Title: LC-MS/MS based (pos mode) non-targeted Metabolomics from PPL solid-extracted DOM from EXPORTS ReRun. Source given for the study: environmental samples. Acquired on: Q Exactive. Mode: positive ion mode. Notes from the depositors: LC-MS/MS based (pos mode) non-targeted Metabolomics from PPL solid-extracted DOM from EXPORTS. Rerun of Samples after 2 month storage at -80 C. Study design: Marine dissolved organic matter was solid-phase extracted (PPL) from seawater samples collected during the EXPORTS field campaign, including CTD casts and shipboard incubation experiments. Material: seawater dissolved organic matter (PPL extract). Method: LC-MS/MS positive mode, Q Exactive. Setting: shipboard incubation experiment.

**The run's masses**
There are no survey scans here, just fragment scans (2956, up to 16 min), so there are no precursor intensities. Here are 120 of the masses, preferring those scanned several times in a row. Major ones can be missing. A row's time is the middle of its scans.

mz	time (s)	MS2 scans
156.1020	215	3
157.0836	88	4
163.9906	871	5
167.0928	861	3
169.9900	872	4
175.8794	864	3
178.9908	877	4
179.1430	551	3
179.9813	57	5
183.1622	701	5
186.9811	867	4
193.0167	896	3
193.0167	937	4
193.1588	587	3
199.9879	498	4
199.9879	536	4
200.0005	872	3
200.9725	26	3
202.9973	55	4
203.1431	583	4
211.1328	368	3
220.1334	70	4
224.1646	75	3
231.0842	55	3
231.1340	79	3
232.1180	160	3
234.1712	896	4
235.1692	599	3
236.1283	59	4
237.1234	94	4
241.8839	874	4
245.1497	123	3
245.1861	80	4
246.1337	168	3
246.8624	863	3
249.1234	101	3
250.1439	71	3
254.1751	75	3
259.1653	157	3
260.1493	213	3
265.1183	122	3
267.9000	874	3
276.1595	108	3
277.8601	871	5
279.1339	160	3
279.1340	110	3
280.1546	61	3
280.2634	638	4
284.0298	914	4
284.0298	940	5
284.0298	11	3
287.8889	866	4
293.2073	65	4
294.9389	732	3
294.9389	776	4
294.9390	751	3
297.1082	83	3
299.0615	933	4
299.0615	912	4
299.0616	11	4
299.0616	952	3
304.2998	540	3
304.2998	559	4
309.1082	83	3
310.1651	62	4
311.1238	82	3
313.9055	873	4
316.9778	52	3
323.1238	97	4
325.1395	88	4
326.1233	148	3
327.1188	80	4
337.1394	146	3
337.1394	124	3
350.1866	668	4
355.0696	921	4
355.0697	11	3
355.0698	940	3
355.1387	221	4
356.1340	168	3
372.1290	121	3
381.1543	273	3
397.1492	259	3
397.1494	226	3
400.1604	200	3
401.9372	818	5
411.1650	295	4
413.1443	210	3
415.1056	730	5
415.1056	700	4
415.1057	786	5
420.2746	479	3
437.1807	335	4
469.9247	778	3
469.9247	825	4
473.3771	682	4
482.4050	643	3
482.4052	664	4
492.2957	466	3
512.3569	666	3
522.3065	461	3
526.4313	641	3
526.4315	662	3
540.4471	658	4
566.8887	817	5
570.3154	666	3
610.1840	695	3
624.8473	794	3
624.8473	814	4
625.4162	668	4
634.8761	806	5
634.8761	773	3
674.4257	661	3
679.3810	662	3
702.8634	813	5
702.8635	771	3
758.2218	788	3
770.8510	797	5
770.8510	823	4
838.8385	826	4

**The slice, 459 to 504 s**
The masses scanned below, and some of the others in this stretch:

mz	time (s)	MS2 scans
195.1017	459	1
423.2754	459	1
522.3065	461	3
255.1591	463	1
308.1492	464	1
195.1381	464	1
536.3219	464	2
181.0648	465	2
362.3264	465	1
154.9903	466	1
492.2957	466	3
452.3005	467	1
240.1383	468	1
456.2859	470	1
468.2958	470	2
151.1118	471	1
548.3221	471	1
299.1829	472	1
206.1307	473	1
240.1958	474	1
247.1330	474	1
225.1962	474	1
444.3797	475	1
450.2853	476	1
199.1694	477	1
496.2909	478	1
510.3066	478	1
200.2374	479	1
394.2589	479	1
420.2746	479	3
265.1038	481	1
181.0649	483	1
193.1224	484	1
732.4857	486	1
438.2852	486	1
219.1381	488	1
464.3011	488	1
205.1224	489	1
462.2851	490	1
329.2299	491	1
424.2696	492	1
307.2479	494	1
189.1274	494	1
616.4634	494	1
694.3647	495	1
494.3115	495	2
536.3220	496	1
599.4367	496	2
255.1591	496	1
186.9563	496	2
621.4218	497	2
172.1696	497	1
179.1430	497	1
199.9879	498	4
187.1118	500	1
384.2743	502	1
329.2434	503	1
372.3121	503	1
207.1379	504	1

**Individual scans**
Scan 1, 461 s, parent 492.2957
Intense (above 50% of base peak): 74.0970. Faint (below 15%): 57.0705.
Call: Fragments with one fitting formula: 74.0970 C4H12N+, 57.0705 C4H9+.

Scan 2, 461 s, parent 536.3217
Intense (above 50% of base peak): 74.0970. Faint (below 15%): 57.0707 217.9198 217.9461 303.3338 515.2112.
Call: Fragments with one fitting formula: 74.0970 C4H12N+. Formula candidates: C29H46NO8+, score 0.17.

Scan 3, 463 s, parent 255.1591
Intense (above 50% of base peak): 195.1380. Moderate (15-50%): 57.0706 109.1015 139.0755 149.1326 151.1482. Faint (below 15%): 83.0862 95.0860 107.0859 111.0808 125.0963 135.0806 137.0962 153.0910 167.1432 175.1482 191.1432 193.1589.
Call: The ion is C14H23O4+.
Annotated peaks: m/z 57.0706 C4H9+ (loss of C10H14O4); m/z 95.0860 C7H11+ (loss of C7H12O4); m/z 107.0859 C8H11+ (loss of C6H12O4); m/z 109.1015 C8H13+ (loss of C6H10O4); m/z 111.0808 C7H11O+ (loss of C7H12O3); m/z 125.0963 C8H13O+ (loss of C6H10O3); m/z 135.0806 C9H11O+ (loss of C5H12O3); m/z 137.0962 C9H13O+ (loss of C5H10O3); m/z 139.0755 C8H11O2+ (loss of C6H12O2); m/z 149.1326 C11H17+ (loss of C3H6O4); m/z 151.1482 C11H19+ (loss of C3H4O4); m/z 153.0910 C9H13O2+ (loss of C5H10O2); m/z 167.1432 C11H19O+ (loss of C3H4O3); m/z 191.1432 C13H19O+ (loss of CH2O2 + H2O); m/z 193.1589 C13H21O+ (loss of CH2O3); m/z 195.1380 C12H19O2+ (loss of C2H4O2)

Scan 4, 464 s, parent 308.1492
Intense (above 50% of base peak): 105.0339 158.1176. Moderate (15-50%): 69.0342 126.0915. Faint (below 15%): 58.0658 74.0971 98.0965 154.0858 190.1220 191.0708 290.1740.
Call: The ion is C16H22NO5+. Likely class: Carboxylic acids and derivatives.
Annotated peaks: m/z 58.0658 C3H8N+; m/z 69.0342 C4H5O+; m/z 74.0971 C4H12N+; m/z 105.0339 C7H5O+; m/z 126.0915 C7H12NO+ (loss of C9H10O4); m/z 154.0858 C8H12NO2+ (loss of C8H10O3); m/z 158.1176 C8H16NO2+ (loss of C8H6O3); m/z 191.0708 C11H11O3+ (loss of C5H11NO2)

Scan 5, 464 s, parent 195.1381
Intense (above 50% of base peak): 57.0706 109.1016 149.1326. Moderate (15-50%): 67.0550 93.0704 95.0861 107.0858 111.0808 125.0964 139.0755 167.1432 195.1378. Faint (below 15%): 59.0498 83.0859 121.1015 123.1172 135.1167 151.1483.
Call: The ion is C12H19O2+.
Annotated peaks: m/z 57.0706 C4H9+ (loss of C8H10O2); m/z 59.0498 C3H7O+ (loss of C9H12O); m/z 67.0550 C5H7+ (loss of C7H12O2); m/z 83.0859 C6H11+ (loss of C6H8O2); m/z 93.0704 C7H9+ (loss of C5H10O2); m/z 95.0861 C7H11+ (loss of C5H8O2); m/z 107.0858 C8H11+ (loss of C4H8O2); m/z 109.1016 C8H13+ (loss of C4H6O2); m/z 111.0808 C7H11O+ (loss of C5H8O); m/z 121.1015 C9H13+ (loss of C3H6O2); m/z 123.1172 C9H15+ (loss of C3H4O2); m/z 125.0964 C8H13O+ (loss of C4H6O); m/z 135.1167 C10H15+ (loss of C2H4O2); m/z 139.0755 C8H11O2+ (loss of C4H8); m/z 149.1326 C11H17+ (loss of CH2O2); m/z 151.1483 C11H19+ (loss of CO2); m/z 167.1432 C11H19O+ (loss of CO); m/z 195.1378 C12H19O2+ precursor

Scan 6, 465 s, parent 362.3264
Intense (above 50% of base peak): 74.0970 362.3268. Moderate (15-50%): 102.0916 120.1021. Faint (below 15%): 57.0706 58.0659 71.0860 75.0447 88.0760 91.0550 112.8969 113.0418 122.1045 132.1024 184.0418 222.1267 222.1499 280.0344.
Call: Likely formula C20H44NO4 ([M]+, ion C20H44NO4+). Likely class: Organonitrogen compounds.
Candidates for C20H44NO4 [M]+, with the chance of each: CCCCCCCCCCCCOCC(O)C[N+](C)(CCO)CCO (0.51); none of these (0.49)
Annotated peaks: m/z 57.0706 C4H9+; m/z 58.0659 C3H8N+; m/z 71.0860 C5H11+; m/z 74.0970 C4H12N+; m/z 75.0447 C3H7O2+; m/z 88.0760 C4H10NO+; m/z 91.0550 C7H7+; m/z 102.0916 C5H12NO+; m/z 120.1021 C5H14NO2+; m/z 132.1024 C6H14NO2+; m/z 362.3268 C20H44NO4+ precursor

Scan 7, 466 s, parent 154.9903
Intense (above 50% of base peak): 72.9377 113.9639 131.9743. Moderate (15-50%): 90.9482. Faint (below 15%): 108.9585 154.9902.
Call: Reads as inorganic or metal-containing ion.

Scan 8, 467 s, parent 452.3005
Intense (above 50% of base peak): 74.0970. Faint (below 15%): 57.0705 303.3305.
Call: Formula candidates: C25H42NO6+, score 0.65. If C25H42NO6+: assigned product ions: 74.0970 C4H12N+, 57.0705 C4H9+.

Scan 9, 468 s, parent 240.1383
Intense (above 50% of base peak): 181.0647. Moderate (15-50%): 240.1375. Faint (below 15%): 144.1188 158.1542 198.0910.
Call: The ion is C16H18NO+.
Annotated peaks: m/z 181.0647 C13H9O+ (loss of C3H9N); m/z 198.0910 C13H12NO+ (loss of C3H6); m/z 240.1375 C16H18NO+ precursor

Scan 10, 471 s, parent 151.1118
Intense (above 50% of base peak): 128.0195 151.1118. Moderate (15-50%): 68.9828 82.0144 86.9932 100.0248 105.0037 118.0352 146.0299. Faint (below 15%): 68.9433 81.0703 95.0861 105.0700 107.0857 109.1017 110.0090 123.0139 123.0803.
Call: The ion is C10H15O+. Much of the strong signal is not assigned to this ion.

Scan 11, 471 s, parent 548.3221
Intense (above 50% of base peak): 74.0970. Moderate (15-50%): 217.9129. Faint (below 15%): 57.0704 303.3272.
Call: Fragments with one fitting formula: 74.0970 C4H12N+, 57.0704 C4H9+.

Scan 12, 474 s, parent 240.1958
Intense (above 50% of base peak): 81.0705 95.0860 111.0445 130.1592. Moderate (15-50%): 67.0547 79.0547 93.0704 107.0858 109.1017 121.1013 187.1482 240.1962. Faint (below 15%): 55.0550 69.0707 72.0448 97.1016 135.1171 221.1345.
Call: The ion is C14H26NO2+.
Annotated peaks: m/z 55.0550 C4H7+ (loss of C10H19NO2); m/z 67.0547 C5H7+ (loss of C9H19NO2); m/z 69.0707 C5H9+ (loss of C9H17NO2); m/z 79.0547 C6H7+ (loss of C8H19NO2); m/z 81.0705 C6H9+ (loss of C8H17NO2); m/z 93.0704 C7H9+ (loss of C7H17NO2); m/z 95.0860 C7H11+ (loss of C7H15NO2); m/z 97.1016 C7H13+ (loss of C7H13NO2); m/z 107.0858 C8H11+ (loss of C6H15NO2); m/z 109.1017 C8H13+ (loss of C6H13NO2); m/z 111.0445 C6H7O2+ (loss of C8H19N); m/z 121.1013 C9H13+ (loss of C5H13NO2); m/z 135.1171 C10H15+ (loss of C4H11NO2); m/z 187.1482 C14H19+ (loss of 2 H2O + NH3); m/z 240.1962 C14H26NO2+ precursor

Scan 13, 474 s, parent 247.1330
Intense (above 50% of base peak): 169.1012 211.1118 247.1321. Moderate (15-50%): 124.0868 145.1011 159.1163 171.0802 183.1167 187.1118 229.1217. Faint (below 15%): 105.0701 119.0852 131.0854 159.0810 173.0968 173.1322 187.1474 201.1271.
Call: The ion is C15H19O3+.
Annotated peaks: m/z 105.0701 C8H9+ (loss of C7H10O3); m/z 119.0852 C9H11+ (loss of C6H8O3); m/z 131.0854 C10H11+ (loss of C5H8O3); m/z 145.1011 C11H13+ (loss of C4H6O3); m/z 159.0810 C11H11O+ (loss of C4H8O2); m/z 169.1012 C13H13+ (loss of C2H6O3); m/z 171.0802 C12H11O+ (loss of C3H8O2); m/z 173.0968 C12H13O+ (loss of C3H6O2); m/z 173.1322 C13H17+ (loss of C2H2O3); m/z 183.1167 C14H15+ (loss of CH2O2 + H2O); m/z 187.1118 C13H15O+ (loss of C2H4O2); m/z 201.1271 C14H17O+ (loss of CH2O2); m/z 211.1118 C15H15O+ (loss of 2 H2O); m/z 247.1321 C15H19O3+ precursor

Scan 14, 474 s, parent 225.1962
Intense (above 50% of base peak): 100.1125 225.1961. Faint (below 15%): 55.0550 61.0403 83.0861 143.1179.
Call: Best structure, with high confidence: Dicyclohexylurea, O=C(NC1CCCCC1)NC1CCCCC1 (C13H24N2O, [M+H]+). Likely class: Organic carbonic acids and derivatives.
Candidates for C13H24N2O [M+H]+, with the chance of each: Dicyclohexylurea, O=C(NC1CCCCC1)NC1CCCCC1 (0.99); none of these (0.01)
Annotated peaks: m/z 55.0550 C4H7+ (loss of C9H18N2O); m/z 83.0861 C6H11+ (loss of C7H14N2O); m/z 100.1125 C6H14N+ (loss of C7H11NO); m/z 143.1179 C7H15N2O+ (loss of C6H10); m/z 225.1961 C13H25N2O+ precursor

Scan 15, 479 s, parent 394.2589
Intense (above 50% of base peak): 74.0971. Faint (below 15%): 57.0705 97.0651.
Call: The ion is C22H36NO5+.
Annotated peaks: m/z 57.0705 C4H9+; m/z 74.0971 C4H12N+; m/z 97.0651 C6H9O+

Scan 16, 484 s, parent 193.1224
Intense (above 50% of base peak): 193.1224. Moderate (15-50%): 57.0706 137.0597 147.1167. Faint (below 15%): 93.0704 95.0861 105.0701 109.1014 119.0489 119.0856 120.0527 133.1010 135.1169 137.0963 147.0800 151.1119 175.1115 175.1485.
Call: The ion is C12H17O2+.
Annotated peaks: m/z 57.0706 C4H9+ (loss of C8H8O2); m/z 93.0704 C7H9+ (loss of C5H8O2); m/z 95.0861 C7H11+ (loss of C5H6O2); m/z 105.0701 C8H9+ (loss of C4H8O2); m/z 109.1014 C8H13+ (loss of C4H4O2); m/z 119.0489 C8H7O+ (loss of C4H10O); m/z 119.0856 C9H11+ (loss of C3H6O2); m/z 133.1010 C10H13+ (loss of C2H4O2); m/z 135.1169 C10H15+ (loss of C2H2O2); m/z 137.0597 C8H9O2+ (loss of C4H8); m/z 137.0963 C9H13O+ (loss of C3H4O); m/z 147.0800 C10H11O+ (loss of C2H6O); m/z 147.1167 C11H15+ (loss of CH2O2); m/z 151.1119 C10H15O+ (loss of C2H2O); m/z 175.1115 C12H15O+ (loss of H2O); m/z 193.1224 C12H17O2+ precursor

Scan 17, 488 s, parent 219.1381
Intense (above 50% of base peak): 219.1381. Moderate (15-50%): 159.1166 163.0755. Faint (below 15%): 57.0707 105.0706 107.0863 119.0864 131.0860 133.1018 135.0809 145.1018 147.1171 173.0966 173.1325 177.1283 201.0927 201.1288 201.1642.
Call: The ion is C14H19O2+.
Annotated peaks: m/z 57.0707 C4H9+ (loss of C10H10O2); m/z 105.0706 C8H9+ (loss of C6H10O2); m/z 107.0863 C8H11+ (loss of C6H8O2); m/z 119.0864 C9H11+ (loss of C5H8O2); m/z 131.0860 C10H11+ (loss of C4H8O2); m/z 133.1018 C10H13+ (loss of C4H6O2); m/z 135.0809 C9H11O+ (loss of C5H8O); m/z 145.1018 C11H13+ (loss of C3H6O2); m/z 147.1171 C11H15+ (loss of C3H4O2); m/z 159.1166 C12H15+ (loss of C2H4O2); m/z 163.0755 C10H11O2+ (loss of C4H8); m/z 173.0966 C12H13O+ (loss of C2H6O); m/z 173.1325 C13H17+ (loss of CH2O2); m/z 177.1283 C12H17O+ (loss of C2H2O); m/z 201.1288 C14H17O+ (loss of H2O); m/z 219.1381 C14H19O2+ precursor

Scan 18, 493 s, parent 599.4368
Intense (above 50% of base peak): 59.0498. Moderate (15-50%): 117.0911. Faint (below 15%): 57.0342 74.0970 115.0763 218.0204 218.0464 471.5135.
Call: [M+H]+ of C30H62O11; probably PPG (10), CC(O)COC(C)COC(C)COC(C)COC(C)COC(C)COC(C)COC(C)COC(C)COC(C)CO or a near isomer. Likely class: Organooxygen compounds.
Candidates for C30H62O11 [M+H]+, with the chance of each: PPG (10), CC(O)COC(C)COC(C)COC(C)COC(C)COC(C)COC(C)COC(C)COC(C)COC(C)CO (0.44); CC(O)COC(C)COC(C)COC(C)COC(C)COCC(C)OCC(C)OCC(C)OCC(C)OCC(C)O (0.11); none of these (0.45)
Annotated peaks: m/z 57.0342 C3H5O+; m/z 59.0498 C3H7O+; m/z 117.0911 C6H13O2+

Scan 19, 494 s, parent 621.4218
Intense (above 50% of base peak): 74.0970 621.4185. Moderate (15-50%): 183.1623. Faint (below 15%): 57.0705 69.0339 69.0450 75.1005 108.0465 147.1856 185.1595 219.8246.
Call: Fragments with one fitting formula: 74.0970 C4H12N+, 69.0339 C4H5O+. Formula candidates: C33H57N4O7+, score 0.09.

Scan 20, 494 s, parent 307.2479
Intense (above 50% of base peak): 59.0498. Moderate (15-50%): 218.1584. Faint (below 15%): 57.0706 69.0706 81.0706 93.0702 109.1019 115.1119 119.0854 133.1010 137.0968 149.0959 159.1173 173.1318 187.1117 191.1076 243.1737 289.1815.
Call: Likely formula C16H34O5 ([M+H]+, ion C16H35O5+). Likely class: Organooxygen compounds.
Candidates for C16H34O5 [M+H]+, with the chance of each: 3-[3-[3-(3-butoxypropoxy)propoxy]propoxy]propan-1-ol, CCCCOCCCOCCCOCCCOCCCO (0.22); CCCCOCC(C)OCC(C)OCC(C)OCC(C)O (0.14); none of these (0.64)
Annotated peaks: m/z 57.0706 C4H9+; m/z 59.0498 C3H7O+; m/z 69.0706 C5H9+; m/z 81.0706 C6H9+; m/z 93.0702 C7H9+; m/z 109.1019 C8H13+; m/z 115.1119 C7H15O+ (loss of C9H20O4); m/z 119.0854 C9H11+; m/z 133.1010 C10H13+; m/z 137.0968 C9H13O+; m/z 149.0959 C10H13O+; m/z 159.1173 C12H15+

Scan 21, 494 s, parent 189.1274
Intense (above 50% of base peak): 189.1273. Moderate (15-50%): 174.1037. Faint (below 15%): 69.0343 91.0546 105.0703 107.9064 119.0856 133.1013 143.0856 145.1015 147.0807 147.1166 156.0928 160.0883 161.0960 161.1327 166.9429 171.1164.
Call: The ion is C13H17O+.
Annotated peaks: m/z 69.0343 C4H5O+ (loss of C9H12); m/z 91.0546 C7H7+ (loss of C6H10O); m/z 105.0703 C8H9+ (loss of C5H8O); m/z 119.0856 C9H11+ (loss of C4H6O); m/z 133.1013 C10H13+ (loss of C3H4O); m/z 143.0856 C11H11+ (loss of C2H6O); m/z 145.1015 C11H13+ (loss of C2H4O); m/z 147.0807 C10H11O+ (loss of C3H6); m/z 147.1166 C11H15+ (loss of C2H2O); m/z 160.0883 C11H12O+•; m/z 161.0960 C11H13O+ (loss of C2H4); m/z 161.1327 C12H17+ (loss of CO); m/z 171.1164 C13H15+ (loss of H2O); m/z 174.1037 C12H14O+•; m/z 189.1273 C13H17O+ precursor

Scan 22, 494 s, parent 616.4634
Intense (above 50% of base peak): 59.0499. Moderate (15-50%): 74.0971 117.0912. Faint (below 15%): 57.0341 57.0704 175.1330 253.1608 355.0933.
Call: Elutes with scan 18, and the two masses fit one molecule, C30H62O11, as [M+H]+ there and [M+NH4]+ here. The ion is then C30H66NO11+.
Annotated peaks: m/z 57.0341 C3H5O+; m/z 57.0704 C4H9+; m/z 59.0499 C3H7O+; m/z 117.0912 C6H13O2+; m/z 175.1330 C9H19O3+

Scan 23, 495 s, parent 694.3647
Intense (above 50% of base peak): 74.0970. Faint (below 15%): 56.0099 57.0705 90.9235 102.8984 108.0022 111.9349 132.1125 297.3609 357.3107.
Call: Fragments with one fitting formula: 74.0970 C4H12N+, 57.0705 C4H9+.

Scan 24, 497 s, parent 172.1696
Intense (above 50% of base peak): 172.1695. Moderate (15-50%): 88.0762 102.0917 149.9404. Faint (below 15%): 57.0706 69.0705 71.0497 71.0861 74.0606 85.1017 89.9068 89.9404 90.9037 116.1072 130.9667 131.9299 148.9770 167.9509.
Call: Likely formula C10H21NO ([M+H]+, ion C10H22NO+).
Candidates for C10H21NO [M+H]+, with the chance of each: Decanamide, CCCCCCCCCC(N)=O (0.49); none of these (0.51)
Annotated peaks: m/z 57.0706 C4H9+ (loss of C6H13NO); m/z 69.0705 C5H9+ (loss of C5H13NO); m/z 71.0861 C5H11+ (loss of C5H11NO); m/z 74.0606 C3H8NO+ (loss of C7H14); m/z 85.1017 C6H13+ (loss of C4H9NO); m/z 88.0762 C4H10NO+ (loss of C6H12); m/z 102.0917 C5H12NO+ (loss of C5H10); m/z 116.1072 C6H14NO+ (loss of C4H8); m/z 172.1695 C10H22NO+ precursor

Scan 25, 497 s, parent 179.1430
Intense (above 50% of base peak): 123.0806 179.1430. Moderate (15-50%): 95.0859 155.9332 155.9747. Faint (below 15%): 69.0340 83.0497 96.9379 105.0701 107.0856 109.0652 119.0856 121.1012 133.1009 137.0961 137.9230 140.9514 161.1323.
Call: Likely formula C12H18O ([M+H]+, ion C12H19O+).
Annotated peaks: m/z 69.0340 C4H5O+ (loss of C8H14); m/z 83.0497 C5H7O+ (loss of C7H12); m/z 95.0859 C7H11+ (loss of C5H8O); m/z 105.0701 C8H9+ (loss of C4H10O); m/z 107.0856 C8H11+ (loss of C4H8O); m/z 109.0652 C7H9O+ (loss of C5H10); m/z 119.0856 C9H11+ (loss of C3H8O); m/z 121.1012 C9H13+ (loss of C3H6O); m/z 123.0806 C8H11O+ (loss of C4H8); m/z 133.1009 C10H13+ (loss of C2H6O); m/z 137.0961 C9H13O+ (loss of C3H6); m/z 161.1323 C12H17+ (loss of H2O); m/z 179.1430 C12H19O+ precursor

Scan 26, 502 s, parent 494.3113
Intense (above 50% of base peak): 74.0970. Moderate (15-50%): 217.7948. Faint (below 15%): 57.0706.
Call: Best ion formula, uncertain: C27H44NO7+. This ion alone may not settle the call.
Annotated peaks: m/z 57.0706 C4H9+; m/z 74.0970 C4H12N+

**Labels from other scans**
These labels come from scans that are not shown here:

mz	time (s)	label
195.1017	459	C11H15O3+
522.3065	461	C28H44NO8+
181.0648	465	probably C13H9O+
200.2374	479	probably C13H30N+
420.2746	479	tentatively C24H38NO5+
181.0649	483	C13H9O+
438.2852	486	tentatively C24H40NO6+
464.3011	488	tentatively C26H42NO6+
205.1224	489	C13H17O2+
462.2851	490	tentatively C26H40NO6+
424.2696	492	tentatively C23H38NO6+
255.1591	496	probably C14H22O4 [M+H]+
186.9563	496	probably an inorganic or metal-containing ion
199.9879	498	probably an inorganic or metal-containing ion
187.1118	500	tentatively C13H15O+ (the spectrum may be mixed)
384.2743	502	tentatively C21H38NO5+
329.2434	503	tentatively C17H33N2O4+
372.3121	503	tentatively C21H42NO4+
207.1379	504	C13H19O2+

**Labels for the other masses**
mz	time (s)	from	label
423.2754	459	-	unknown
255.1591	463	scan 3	C14H23O4+
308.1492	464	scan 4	C16H22NO5+
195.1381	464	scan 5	C12H19O2+
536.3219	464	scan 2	unknown
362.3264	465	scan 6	probably C20H44NO4 [M]+
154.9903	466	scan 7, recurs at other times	probably an inorganic or metal-containing ion (perhaps background, or a peak's tail)
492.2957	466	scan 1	unknown
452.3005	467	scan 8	unknown
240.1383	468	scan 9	C16H18NO+
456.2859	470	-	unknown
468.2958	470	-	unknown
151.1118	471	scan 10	probably C10H15O+ (the spectrum may be mixed)
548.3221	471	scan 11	unknown
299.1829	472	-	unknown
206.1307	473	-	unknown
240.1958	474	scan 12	C14H26NO2+
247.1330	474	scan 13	C15H19O3+
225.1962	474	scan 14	Dicyclohexylurea, C13H24N2O [M+H]+, usually a lab contaminant
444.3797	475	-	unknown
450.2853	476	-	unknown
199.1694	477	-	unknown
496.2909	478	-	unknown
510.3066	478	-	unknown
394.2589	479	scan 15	C22H36NO5+
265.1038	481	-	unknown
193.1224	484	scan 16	C12H17O2+
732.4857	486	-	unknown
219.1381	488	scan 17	C14H19O2+
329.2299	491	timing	probably [M+Na]+ of the molecule that gives 307.2479 (C16H34O5)
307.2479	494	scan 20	probably C16H34O5 [M+H]+
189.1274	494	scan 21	C13H17O+
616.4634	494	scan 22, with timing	probably [M+NH4]+ of the molecule that gives 599.4367 (likely PPG (10) or an isomer), usually a lab contaminant
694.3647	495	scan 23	unknown
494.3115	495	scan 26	tentatively C27H44NO7+
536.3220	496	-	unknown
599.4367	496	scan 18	likely PPG (10) or an isomer, C30H62O11 [M+H]+, usually a lab contaminant
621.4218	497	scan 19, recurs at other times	unknown (perhaps background, or a peak's tail)
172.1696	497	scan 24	probably C10H21NO [M+H]+
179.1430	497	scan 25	probably C12H18O [M+H]+

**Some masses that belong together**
- At 494 s, 2 masses probably come from one molecule, C16H34O5: 307.2479 [M+H]+ and 329.2299 [M+Na]+.
- At 496 s, 2 masses probably come from one molecule, likely PPG (10) or an isomer (C30H62O11), usually a lab contaminant: 599.4367 [M+H]+ and 616.4634 [M+NH4]+.